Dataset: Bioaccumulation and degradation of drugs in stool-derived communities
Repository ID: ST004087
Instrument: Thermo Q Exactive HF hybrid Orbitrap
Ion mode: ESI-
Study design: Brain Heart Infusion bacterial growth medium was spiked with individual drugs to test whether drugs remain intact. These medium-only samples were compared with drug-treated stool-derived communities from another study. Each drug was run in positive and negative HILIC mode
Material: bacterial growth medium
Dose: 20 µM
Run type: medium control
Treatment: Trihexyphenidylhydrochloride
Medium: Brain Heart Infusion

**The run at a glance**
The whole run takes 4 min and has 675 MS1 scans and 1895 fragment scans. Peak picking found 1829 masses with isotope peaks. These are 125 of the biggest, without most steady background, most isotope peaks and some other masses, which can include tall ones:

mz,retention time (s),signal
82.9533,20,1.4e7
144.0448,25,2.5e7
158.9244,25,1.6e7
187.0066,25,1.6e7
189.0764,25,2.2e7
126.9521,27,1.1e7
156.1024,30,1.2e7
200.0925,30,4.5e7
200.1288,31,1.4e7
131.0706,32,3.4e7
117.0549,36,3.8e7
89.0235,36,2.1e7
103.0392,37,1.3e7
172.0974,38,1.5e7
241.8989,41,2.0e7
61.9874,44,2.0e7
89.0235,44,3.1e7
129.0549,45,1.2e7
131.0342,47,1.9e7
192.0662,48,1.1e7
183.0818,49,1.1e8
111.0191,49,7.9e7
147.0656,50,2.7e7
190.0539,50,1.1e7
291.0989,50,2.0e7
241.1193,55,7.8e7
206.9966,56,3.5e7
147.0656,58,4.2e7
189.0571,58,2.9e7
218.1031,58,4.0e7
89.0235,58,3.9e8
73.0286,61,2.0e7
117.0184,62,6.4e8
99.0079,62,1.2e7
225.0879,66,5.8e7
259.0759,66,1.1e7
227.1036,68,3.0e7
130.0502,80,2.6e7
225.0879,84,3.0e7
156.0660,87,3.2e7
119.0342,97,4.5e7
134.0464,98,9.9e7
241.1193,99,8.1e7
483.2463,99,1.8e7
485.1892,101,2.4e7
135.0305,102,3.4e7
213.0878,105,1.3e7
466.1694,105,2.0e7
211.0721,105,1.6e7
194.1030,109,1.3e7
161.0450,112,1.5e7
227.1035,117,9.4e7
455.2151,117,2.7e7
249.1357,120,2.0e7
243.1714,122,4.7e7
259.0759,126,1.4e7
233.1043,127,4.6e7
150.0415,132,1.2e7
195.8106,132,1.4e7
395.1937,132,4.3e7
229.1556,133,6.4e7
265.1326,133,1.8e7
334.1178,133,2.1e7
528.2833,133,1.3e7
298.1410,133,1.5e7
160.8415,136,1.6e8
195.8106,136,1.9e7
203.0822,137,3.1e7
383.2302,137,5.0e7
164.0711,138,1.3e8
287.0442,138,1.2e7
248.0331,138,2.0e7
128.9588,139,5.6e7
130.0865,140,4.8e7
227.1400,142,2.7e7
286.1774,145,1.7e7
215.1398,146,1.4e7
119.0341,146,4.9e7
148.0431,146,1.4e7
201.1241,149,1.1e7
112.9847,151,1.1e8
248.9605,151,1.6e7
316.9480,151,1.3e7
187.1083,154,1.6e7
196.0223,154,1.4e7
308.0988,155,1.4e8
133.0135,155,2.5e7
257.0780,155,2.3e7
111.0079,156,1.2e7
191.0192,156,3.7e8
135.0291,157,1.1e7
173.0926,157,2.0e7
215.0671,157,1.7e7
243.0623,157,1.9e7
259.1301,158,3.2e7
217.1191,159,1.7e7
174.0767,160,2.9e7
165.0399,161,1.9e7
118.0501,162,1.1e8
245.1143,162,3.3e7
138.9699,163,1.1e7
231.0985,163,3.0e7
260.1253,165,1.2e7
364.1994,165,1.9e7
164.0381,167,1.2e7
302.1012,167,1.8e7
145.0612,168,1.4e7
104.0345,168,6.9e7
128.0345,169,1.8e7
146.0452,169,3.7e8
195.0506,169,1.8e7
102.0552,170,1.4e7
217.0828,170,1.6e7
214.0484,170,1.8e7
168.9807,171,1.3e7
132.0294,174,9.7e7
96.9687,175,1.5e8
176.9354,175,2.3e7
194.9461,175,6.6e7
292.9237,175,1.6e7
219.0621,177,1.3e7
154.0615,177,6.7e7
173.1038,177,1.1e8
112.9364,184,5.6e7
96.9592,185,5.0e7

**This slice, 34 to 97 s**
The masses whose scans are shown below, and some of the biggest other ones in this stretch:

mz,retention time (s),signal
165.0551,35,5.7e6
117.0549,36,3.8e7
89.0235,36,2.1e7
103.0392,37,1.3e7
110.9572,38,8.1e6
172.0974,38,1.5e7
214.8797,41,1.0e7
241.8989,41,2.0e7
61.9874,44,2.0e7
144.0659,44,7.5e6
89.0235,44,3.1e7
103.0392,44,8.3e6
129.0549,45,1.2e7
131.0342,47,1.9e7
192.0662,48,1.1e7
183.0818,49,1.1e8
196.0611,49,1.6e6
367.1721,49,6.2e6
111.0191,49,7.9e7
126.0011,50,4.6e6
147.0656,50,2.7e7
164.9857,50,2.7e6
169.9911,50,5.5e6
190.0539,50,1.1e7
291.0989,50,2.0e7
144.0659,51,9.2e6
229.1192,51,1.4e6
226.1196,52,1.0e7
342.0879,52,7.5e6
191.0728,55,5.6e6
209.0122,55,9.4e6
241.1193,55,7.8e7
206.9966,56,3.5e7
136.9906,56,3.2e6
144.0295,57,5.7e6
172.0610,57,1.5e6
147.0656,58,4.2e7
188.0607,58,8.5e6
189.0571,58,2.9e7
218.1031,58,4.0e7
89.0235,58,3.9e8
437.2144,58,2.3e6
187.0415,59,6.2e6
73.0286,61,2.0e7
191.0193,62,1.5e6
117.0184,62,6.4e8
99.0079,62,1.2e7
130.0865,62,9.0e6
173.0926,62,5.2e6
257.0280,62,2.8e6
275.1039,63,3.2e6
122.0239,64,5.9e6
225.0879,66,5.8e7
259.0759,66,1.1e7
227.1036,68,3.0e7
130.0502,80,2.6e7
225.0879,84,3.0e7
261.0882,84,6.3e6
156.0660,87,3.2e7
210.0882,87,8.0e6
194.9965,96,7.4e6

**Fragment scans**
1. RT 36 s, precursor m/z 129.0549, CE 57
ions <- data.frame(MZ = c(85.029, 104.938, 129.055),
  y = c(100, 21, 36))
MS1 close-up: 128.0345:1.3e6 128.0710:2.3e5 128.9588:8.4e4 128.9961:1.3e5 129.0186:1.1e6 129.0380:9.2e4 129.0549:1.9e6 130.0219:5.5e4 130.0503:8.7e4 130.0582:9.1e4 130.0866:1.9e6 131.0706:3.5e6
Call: Ion C6H9O3-, likely [M-H]- of C6H10O3; structure open. A better scan would help confirm this. Confidence 0.81.
Ranked candidates for C6H10O3 [M-H]-:
23% 2-Oxohexanoic acid, CCCCC(=O)C(=O)O
4% 4-methyl-2-oxopentanoic acid, CC(C)CC(=O)C(=O)O
4% 4-hydroxy-2-methylidenepentanoic acid, C=C(CC(C)O)C(=O)O
69% other
Peaks:
129.055 = precursor
85.029 = C4H5O2- (loss of C2H4O)

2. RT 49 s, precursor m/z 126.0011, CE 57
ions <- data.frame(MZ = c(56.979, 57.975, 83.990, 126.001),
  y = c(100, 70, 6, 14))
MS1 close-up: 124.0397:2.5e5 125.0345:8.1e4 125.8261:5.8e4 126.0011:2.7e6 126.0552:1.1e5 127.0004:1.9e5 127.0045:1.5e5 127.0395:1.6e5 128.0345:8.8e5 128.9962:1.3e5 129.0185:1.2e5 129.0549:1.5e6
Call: Ion C5H4NOS-, likely [M-H]- of C5H5NOS; structure open. Confidence 0.99.
Ranked candidates for C5H5NOS [M-H]-:
11% 2-sulfanyl-1H-pyridin-4-one, O=c1cc[nH]c(S)c1
4% 2-Acetylthiazole, CC(=O)c1nccs1
85% other
Peaks:
126.001 = precursor
83.990 = C3H2NS- (loss of C2H2O)
57.975 = CNS- (loss of C4H4O)
56.979 = C2HS- (loss of C3H3NO)

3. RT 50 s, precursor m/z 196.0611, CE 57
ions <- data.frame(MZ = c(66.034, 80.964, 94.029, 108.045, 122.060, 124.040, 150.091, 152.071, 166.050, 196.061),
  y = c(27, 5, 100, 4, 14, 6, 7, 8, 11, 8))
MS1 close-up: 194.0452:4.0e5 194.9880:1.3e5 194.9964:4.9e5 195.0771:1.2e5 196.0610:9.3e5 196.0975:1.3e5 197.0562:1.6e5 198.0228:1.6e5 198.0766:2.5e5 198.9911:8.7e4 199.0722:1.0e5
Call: Ion C9H10NO4-, likely [M-H]- of C9H11NO4; structure open. Confidence 0.96.
Ranked candidates for C9H11NO4 [M-H]-:
6% alapyridaine, CC(C(=O)[O-])[n+]1cc(O)ccc1CO
3% 2-[2-formyl-5-(hydroxymethyl)pyrrol-1-yl]propanoic acid, CC(C(=O)O)n1c(C=O)ccc1CO (in silico)
3% CCn1cc(C(=O)O)c(=O)cc1CO (in silico)
88% other
Peaks:
196.061 = precursor
166.050 = C8H8NO3- (loss of CH2O)
152.071 = C8H10NO2- (loss of CO2)
124.040 = C6H6NO2- (loss of C3H4O2)
122.060 = C7H8NO- (loss of C2H2O3)
108.045 = C6H6NO- (loss of C3H4O3)
94.029 = C5H4NO-
66.034 = C4H4N-

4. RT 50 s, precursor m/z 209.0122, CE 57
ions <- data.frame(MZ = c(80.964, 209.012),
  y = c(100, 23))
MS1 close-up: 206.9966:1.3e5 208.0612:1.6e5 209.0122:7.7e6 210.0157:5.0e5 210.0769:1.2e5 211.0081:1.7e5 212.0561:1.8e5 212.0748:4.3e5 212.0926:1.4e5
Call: Ion C6H9O6S-, likely [M-H]- of C6H10O6S; structure open. Confidence 1.00.
Peaks:
209.012 = precursor
80.964 = HO3S-

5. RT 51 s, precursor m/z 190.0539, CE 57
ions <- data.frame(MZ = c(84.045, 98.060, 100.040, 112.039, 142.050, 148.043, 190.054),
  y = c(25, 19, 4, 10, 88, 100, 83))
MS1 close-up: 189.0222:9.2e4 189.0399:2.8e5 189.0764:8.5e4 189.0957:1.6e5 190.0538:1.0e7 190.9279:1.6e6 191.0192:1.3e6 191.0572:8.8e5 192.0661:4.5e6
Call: Level 2: N-acetyl-dl-methionine | C7H13NO3S | [M-H]- | CSCCC(N=C(C)O)C(=O)O.
Peaks:
190.054 = precursor
148.043 = C5H10NO2S- (loss of C2H2O)
142.050 = C6H8NO3- (loss of CH4S)
112.039 = C5H6NO2- (loss of C2H6OS)
100.040 = C4H6NO2- (loss of C3H6OS)
98.060 = C5H8NO- (loss of C2H4O2S)
84.045 = C4H6NO-

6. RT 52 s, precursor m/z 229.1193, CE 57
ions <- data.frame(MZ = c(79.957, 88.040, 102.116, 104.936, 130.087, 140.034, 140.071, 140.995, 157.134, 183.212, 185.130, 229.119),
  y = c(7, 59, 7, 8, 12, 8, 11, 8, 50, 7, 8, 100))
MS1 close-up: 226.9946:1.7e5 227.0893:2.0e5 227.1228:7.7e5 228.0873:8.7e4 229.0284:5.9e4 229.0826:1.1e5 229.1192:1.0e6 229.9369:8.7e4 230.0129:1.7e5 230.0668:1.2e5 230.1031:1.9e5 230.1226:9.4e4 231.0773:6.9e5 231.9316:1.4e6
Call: Ion C10H17N2O4-, likely [M-H]- of C10H18N2O4; structure open. Confidence 0.97. Class: Carboxylic acids and derivatives.
Peaks:
229.119 = precursor
157.134 = C8H17N2O- (loss of C2O3)
140.071 = C7H10NO2- (loss of C3H7NO2)
140.034 = C6H6NO3- (loss of C4H11NO)
130.087 = C6H12NO2- (loss of C4H5NO2)
88.040 = C3H6NO2-

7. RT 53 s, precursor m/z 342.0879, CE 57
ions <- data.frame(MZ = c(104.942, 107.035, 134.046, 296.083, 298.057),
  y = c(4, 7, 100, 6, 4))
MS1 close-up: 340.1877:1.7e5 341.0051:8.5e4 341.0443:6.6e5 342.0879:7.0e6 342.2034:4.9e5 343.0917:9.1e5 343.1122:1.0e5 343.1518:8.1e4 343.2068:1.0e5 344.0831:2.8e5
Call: Ion formula C12H16N5O5S-; adduct and structure open. Confidence 1.00.
Peaks:
298.057 = C10H12N5O4S- (loss of C2H4O)
296.083 = C11H14N5O3S- (loss of CH2O2)

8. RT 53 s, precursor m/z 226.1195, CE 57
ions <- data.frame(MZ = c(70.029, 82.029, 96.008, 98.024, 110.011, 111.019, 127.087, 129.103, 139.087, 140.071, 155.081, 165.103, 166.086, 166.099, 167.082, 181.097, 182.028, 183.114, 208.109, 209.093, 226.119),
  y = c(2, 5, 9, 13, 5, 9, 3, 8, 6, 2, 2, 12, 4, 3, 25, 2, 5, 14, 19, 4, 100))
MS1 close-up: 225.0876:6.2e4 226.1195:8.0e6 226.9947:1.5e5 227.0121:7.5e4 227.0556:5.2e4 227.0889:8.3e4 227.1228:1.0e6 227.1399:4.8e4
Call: Ion formula C10H16N3O3-; adduct and structure open. Confidence 0.99. Class: Carboxylic acids and derivatives.
Peaks:
226.119 = precursor
209.093 = C10H13N2O3- (loss of NH3)
208.109 = C10H14N3O2- (loss of H2O)
183.114 = C9H15N2O2- (loss of HNCO)
181.097 = C9H13N2O2- (loss of CH3NO)
167.082 = C8H11N2O2- (loss of C2H5NO)
166.086 = C9H12NO2- (loss of CH4N2O)
165.103 = C9H13N2O- (loss of CH3NO2)
155.081 = C7H11N2O2- (loss of C3H5NO)
140.071 = C7H10NO2- (loss of C3H6N2O)
139.087 = C7H11N2O- (loss of C3H5NO2)
129.103 = C6H13N2O- (loss of C4H3NO2)
127.087 = C6H11N2O- (loss of C4H5NO2)
111.019 = C4H3N2O2-
98.024 = C4H4NO2-
96.008 = C4H2NO2-
82.029 = C4H4NO-
70.029 = C3H4NO-

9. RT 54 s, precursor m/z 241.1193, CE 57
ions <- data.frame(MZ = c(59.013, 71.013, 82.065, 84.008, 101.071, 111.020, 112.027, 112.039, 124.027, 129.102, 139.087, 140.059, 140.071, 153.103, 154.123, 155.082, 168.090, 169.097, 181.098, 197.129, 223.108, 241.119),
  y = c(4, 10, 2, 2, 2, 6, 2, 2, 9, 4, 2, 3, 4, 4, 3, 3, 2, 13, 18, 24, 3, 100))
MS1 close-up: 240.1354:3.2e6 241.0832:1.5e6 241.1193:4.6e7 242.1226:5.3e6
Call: Ion formula C11H17N2O4-; adduct and structure open. Confidence 1.00.
Peaks:
241.119 = precursor
223.108 = C11H15N2O3- (loss of H2O)
197.129 = C10H17N2O2- (loss of CO2)
181.098 = C9H13N2O2- (loss of C2H4O2)
169.097 = C8H13N2O2- (loss of C3H4O2)
155.082 = C7H11N2O2- (loss of C4H6O2)
154.123 = C9H16NO- (loss of C2HNO3)
153.103 = C8H13N2O- (loss of C3H4O3)
140.071 = C7H10NO2-
139.087 = C7H11N2O-
129.102 = C6H13N2O-
112.039 = C5H6NO2-
111.020 = C4H3N2O2-
101.071 = C4H9N2O-
84.008 = C3H2NO2-
82.065 = C5H8N-
71.013 = C3H3O2-
59.013 = C2H3O2-

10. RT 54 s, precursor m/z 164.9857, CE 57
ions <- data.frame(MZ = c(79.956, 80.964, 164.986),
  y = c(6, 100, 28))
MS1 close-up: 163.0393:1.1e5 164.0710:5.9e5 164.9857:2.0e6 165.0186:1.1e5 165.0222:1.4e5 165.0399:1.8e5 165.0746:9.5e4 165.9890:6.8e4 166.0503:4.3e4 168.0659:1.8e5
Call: Ion C4H5O5S-, likely [M-H]- of C4H6O5S; structure open. Confidence 0.99.
Ranked candidates for C4H6O5S [M-H]-:
20% 5-oxooxolane-3-sulfonic acid, O=C1CC(S(=O)(=O)O)CO1
10% 5-oxooxolane-2-sulfonic acid, O=C1CCC(S(=O)(=O)O)O1
4% 2-oxooxolane-3-sulfonic acid, O=C1OCCC1S(=O)(=O)O
66% other
Peaks:
164.986 = precursor
80.964 = HO3S- (loss of C4H4O2)

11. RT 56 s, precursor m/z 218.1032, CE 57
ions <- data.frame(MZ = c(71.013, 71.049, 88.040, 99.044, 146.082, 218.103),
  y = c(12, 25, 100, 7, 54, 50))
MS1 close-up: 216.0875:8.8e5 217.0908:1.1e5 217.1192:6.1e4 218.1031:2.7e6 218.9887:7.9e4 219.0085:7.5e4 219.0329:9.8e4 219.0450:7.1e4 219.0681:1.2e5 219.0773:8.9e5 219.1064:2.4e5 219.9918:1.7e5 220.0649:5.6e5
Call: [M-H]- of pantothenic acid (C9H17NO5); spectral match. CC(C)(CO)C(O)C(=O)NCCC(=O)O.
Peaks:
218.103 = precursor
146.082 = C6H12NO3- from *NC(=O)C(O)C(C)(C)CO
99.044 = C5H7O2-
88.040 = C3H6NO2-
71.049 = C4H7O- from *C(C)(C)CO
71.013 = C3H3O2-

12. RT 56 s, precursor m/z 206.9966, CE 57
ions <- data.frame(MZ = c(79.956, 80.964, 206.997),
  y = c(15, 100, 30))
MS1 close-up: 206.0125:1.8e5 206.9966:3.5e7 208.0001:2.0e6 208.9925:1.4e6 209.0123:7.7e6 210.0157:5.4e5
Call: Ion C6H7O6S-, likely [M-H]- of C6H8O6S; structure open. Confidence 0.99.
Ranked candidates for C6H8O6S [M-H]-:
31% hydroxy-[5-(hydroxymethyl)furan-2-yl]methanesulfonic acid, O=S(=O)(O)C(O)c1ccc(CO)o1
5% 2-(2,5-dioxooxolan-3-yl)ethanesulfonic acid, O=C1CC(CCS(=O)(=O)O)C(=O)O1
5% (4-methyl-2,5-dioxooxolan-3-yl)methanesulfonic acid, CC1C(=O)OC(=O)C1CS(=O)(=O)O
3% 4.5-Dimethyl-3-hydroxy-2,5-dihydrofuran-2-one sulfate, CC1=C(OS(=O)(=O)O)C(=O)OC1C
56% other
Peaks:
206.997 = precursor
80.964 = HO3S-

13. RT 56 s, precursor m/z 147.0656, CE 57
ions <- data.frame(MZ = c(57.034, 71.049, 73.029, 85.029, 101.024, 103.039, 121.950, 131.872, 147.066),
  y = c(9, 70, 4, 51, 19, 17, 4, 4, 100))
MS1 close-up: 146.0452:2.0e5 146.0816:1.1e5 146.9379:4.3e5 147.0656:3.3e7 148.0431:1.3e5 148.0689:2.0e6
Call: Ion formula C6H11O4-; adduct and structure open. Confidence 1.00.
Peaks:
147.066 = precursor
103.039 = C4H7O3- (loss of C2H4O)
101.024 = C4H5O3- (loss of C2H6O)
85.029 = C4H5O2- (loss of C2H6O2)
73.029 = C3H5O2- (loss of C3H6O2)
71.049 = C4H7O- (loss of C2H4O3)
57.034 = C3H5O- (loss of C3H6O3)

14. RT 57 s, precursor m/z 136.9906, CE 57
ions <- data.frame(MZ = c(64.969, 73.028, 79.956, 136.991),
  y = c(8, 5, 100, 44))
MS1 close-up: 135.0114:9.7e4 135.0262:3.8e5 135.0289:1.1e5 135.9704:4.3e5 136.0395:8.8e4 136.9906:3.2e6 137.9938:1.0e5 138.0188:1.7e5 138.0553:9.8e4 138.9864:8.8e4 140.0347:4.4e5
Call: Ion C3H5O4S-, likely [M-H]- of C3H6O4S; structure open. Confidence 0.99.
Ranked candidates for C3H6O4S [M-H]-:
12% 2-oxopropane-1-sulfonic acid, CC(=O)CS(=O)(=O)O
4% oxiran-2-ylmethanesulfonic acid, O=S(=O)(O)CC1CO1
84% other
Peaks:
136.991 = precursor
73.028 = C3H5O2- (loss of O2S)
64.969 = HO2S- (loss of C3H4O2)

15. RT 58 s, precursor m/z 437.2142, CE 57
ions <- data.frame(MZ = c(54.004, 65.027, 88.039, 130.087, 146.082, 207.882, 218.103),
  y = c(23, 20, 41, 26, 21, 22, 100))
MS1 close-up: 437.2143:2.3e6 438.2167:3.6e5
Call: Elutes with scan 11, and the two masses fit one molecule, C9H17NO5, as [M-H]- there and [2M-H]- here. So this ion is probably C18H33N2O10-.
Peaks:
218.103 = C9H16NO5-
146.082 = C6H12NO3-
130.087 = C6H12NO2-
88.039 = C3H6NO2-

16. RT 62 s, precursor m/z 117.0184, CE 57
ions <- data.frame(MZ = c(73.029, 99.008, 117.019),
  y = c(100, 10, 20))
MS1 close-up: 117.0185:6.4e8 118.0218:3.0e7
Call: Ion C4H5O4-, likely [M-H]- of C4H6O4; structure open. Confidence 0.92.
Ranked candidates for C4H6O4 [M-H]-:
48% Succinic acid, O=C(O)CCC(=O)O
5% 3-Methoxy-3-oxopropanoic acid, COC(=O)CC(=O)O
47% other
Peaks:
117.019 = precursor
99.008 = C4H3O3- (loss of H2O)
73.029 = C3H5O2- (loss of CO2)

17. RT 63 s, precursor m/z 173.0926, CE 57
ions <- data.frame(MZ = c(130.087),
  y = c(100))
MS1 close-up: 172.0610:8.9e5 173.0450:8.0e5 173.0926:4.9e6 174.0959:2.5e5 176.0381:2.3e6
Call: Ion C7H13N2O3-, likely [M-H]- of C7H14N2O3; structure open. Confidence 0.99. Class: Carboxylic acids and derivatives.
Ranked candidates for C7H14N2O3 [M-H]-:
19% CC(C)CC(NC(N)=O)C(=O)O
15% 2-(carbamoylamino)-3-methylpentanoic acid, CCC(C)C(NC(N)=O)C(=O)O
66% other
Peaks:
130.087 = C6H12NO2- (loss of HNCO)

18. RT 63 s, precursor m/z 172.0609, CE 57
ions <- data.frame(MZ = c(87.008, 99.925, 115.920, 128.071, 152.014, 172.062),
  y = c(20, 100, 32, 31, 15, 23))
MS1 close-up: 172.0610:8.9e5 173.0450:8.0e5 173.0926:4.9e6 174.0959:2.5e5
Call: Precursor loses CO2 to 128.071.

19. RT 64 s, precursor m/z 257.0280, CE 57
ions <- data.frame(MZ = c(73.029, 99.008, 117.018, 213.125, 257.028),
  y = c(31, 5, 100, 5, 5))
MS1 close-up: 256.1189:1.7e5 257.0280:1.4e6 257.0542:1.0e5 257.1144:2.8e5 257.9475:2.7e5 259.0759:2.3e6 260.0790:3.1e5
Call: Tentative composition C10H9O8-. A better scan would help confirm this. Confidence 0.69.
Peaks:
257.028 = precursor
117.018 = C4H5O4-
99.008 = C4H3O3-
73.029 = C3H5O2-

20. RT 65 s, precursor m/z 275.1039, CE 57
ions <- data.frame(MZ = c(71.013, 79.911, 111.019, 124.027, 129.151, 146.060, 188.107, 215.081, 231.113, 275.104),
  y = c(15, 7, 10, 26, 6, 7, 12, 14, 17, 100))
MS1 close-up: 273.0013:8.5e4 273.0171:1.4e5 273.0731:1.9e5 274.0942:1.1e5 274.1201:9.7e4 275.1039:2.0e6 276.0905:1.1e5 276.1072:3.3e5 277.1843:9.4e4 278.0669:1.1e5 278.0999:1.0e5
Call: Ion formula C14H15N2O4-; adduct and structure open. Confidence 0.98.
Peaks:
275.104 = precursor
231.113 = C13H15N2O2- (loss of CO2)
215.081 = C12H11N2O2- (loss of C2H4O2)
188.107 = C12H14NO- (loss of C2HNO3)
146.060 = C9H8NO-
111.019 = C4H3N2O2-
71.013 = C3H3O2-

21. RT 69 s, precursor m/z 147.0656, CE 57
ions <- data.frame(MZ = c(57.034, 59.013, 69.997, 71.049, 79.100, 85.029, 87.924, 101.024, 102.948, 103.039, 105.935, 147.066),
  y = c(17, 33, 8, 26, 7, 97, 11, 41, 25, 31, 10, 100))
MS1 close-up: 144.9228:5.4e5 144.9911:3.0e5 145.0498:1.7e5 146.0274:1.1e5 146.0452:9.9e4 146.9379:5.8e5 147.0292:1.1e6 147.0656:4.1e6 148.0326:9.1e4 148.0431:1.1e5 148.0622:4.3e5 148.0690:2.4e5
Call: Tentative composition C6H11O4-. Confidence 0.88.
Peaks:
147.066 = precursor
103.039 = C4H7O3- (loss of C2H4O)
101.024 = C4H5O3- (loss of C2H6O)
85.029 = C4H5O2- (loss of C2H6O2)
71.049 = C4H7O- (loss of C2H4O3)
59.013 = C2H3O2- (loss of C4H8O2)
57.034 = C3H5O- (loss of C3H6O3)

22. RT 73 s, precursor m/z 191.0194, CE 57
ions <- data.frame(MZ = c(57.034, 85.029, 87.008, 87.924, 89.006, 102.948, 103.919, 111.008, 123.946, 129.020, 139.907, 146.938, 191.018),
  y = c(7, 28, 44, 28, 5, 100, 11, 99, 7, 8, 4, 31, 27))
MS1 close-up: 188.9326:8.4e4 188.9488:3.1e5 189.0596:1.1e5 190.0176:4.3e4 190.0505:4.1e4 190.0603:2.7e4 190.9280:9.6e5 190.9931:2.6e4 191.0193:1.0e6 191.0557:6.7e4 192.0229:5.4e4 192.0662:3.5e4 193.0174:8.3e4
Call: Likely Citric acid, O=C(O)CC(O)(CC(=O)O)C(=O)O (C6H8O7, [M-H]-). Confidence 0.87. Class: Carboxylic acids and derivatives. The spectrum may be mixed.
Ranked candidates for C6H8O7 [M-H]-:
87% Citric acid, O=C(O)CC(O)(CC(=O)O)C(=O)O
13% other
Peaks:
191.018 = precursor
129.020 = C5H5O4- (loss of CH2O3)
111.008 = C5H3O3- (loss of CH4O4)
87.008 = C3H3O3-
85.029 = C4H5O2-
57.034 = C3H5O-

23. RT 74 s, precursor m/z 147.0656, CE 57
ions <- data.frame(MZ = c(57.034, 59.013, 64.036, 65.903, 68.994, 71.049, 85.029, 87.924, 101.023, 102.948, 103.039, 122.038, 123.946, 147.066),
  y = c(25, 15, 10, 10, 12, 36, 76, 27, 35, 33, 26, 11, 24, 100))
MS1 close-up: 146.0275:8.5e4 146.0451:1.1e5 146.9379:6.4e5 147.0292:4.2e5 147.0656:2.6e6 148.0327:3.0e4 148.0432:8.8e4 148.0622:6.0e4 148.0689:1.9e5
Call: Tentative composition C6H11O4-. Confidence 0.88.
Peaks:
147.066 = precursor
103.039 = C4H7O3- (loss of C2H4O)
101.023 = C4H5O3- (loss of C2H6O)
85.029 = C4H5O2- (loss of C2H6O2)
71.049 = C4H7O- (loss of C2H4O3)
59.013 = C2H3O2- (loss of C4H8O2)
57.034 = C3H5O- (loss of C3H6O3)

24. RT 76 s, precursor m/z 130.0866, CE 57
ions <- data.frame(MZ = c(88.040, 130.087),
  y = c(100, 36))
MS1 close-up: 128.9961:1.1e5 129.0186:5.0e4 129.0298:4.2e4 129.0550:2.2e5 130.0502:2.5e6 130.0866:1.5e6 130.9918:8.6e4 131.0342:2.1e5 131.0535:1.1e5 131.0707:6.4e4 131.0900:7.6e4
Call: This mass peaks at the same time as that of scan 17, which has this ion among its fragments, so it may be a piece formed before the scan. Without that clue: Ion formula C6H12NO2-; adduct and structure open. Confidence 0.96. Class: Carboxylic acids and derivatives. A better scan would help confirm this. The spectrum may be mixed.
Peaks:
130.087 = precursor
88.040 = C3H6NO2- (loss of C3H6)

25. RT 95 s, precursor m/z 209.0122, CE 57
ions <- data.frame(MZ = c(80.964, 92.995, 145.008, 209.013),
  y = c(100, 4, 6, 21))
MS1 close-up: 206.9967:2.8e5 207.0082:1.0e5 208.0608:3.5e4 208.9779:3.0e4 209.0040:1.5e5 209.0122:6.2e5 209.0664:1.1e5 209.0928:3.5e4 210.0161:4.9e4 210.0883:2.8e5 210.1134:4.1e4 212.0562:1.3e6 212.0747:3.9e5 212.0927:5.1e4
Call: Ion formula C6H9O6S-; adduct and structure open. A better scan would help confirm this. Confidence 0.98.
Peaks:
209.013 = precursor
80.964 = HO3S-

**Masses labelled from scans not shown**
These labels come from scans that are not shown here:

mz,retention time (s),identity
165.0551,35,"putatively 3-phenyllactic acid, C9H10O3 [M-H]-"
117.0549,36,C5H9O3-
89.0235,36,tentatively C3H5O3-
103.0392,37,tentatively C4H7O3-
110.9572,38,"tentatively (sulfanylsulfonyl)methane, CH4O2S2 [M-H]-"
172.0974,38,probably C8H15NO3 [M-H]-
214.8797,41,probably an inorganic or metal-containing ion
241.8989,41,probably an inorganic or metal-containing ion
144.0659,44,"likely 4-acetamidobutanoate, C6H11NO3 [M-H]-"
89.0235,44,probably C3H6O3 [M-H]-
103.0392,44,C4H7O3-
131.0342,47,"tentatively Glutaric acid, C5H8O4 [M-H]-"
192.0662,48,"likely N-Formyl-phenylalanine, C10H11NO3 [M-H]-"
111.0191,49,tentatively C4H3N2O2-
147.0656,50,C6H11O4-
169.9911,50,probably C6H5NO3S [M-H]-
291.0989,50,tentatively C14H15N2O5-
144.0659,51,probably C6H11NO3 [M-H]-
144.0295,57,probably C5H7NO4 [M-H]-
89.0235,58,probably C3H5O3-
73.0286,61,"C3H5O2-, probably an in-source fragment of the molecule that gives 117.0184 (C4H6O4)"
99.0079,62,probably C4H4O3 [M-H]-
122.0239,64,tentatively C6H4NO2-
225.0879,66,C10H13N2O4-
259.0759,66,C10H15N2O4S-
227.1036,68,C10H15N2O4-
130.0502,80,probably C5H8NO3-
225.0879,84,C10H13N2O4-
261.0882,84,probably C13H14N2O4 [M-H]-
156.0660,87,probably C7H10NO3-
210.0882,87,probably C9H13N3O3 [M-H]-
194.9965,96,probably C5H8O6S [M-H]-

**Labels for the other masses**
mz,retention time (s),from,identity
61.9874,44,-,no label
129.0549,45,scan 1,probably C6H10O3 [M-H]-
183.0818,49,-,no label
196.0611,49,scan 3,probably C9H11NO4 [M-H]-
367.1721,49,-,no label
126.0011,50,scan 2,probably C5H5NOS [M-H]-
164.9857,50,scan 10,probably C4H6O5S [M-H]-
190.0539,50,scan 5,"putatively N-acetyl-dl-methionine, C7H13NO3S [M-H]-"
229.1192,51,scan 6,probably C10H18N2O4 [M-H]-
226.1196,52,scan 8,C10H16N3O3-
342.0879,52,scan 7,C12H16N5O5S-
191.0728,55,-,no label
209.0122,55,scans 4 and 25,probably C6H10O6S [M-H]-
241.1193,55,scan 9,C11H17N2O4-
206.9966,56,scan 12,probably C6H8O6S [M-H]-
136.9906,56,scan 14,probably C3H6O4S [M-H]-
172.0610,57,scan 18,no label
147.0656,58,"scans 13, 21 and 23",C6H11O4-
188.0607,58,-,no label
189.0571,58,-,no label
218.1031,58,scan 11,"putatively pantothenic acid, C9H17NO5 [M-H]-"
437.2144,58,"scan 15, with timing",probably [2M-H]- of the molecule that gives 218.1031 (putatively pantothenic acid)
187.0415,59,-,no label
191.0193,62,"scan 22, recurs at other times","likely Citric acid, C6H8O7 [M-H]- (the spectrum may be mixed) (perhaps background, or a peak's tail)"
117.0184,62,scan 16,probably C4H6O4 [M-H]-
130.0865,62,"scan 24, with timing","C6H12NO2-, probably an in-source fragment of the molecule that gives 173.0926 (C7H14N2O3)"
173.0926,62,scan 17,probably C7H14N2O3 [M-H]-
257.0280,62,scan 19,tentatively C10H9O8-
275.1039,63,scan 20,C14H15N2O4-

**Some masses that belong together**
- At 58 s, 2 masses probably come from one molecule, putatively pantothenic acid (C9H17NO5): 218.1031 [M-H]- and 437.2144 [2M-H]-.
- At 62 s, 2 masses probably come from one molecule, C4H6O4: 117.0184 [M-H]- and 73.0286 fragment.
- At 62 s, 2 masses probably come from one molecule, C7H14N2O3: 173.0926 [M-H]- and 130.0865 fragment.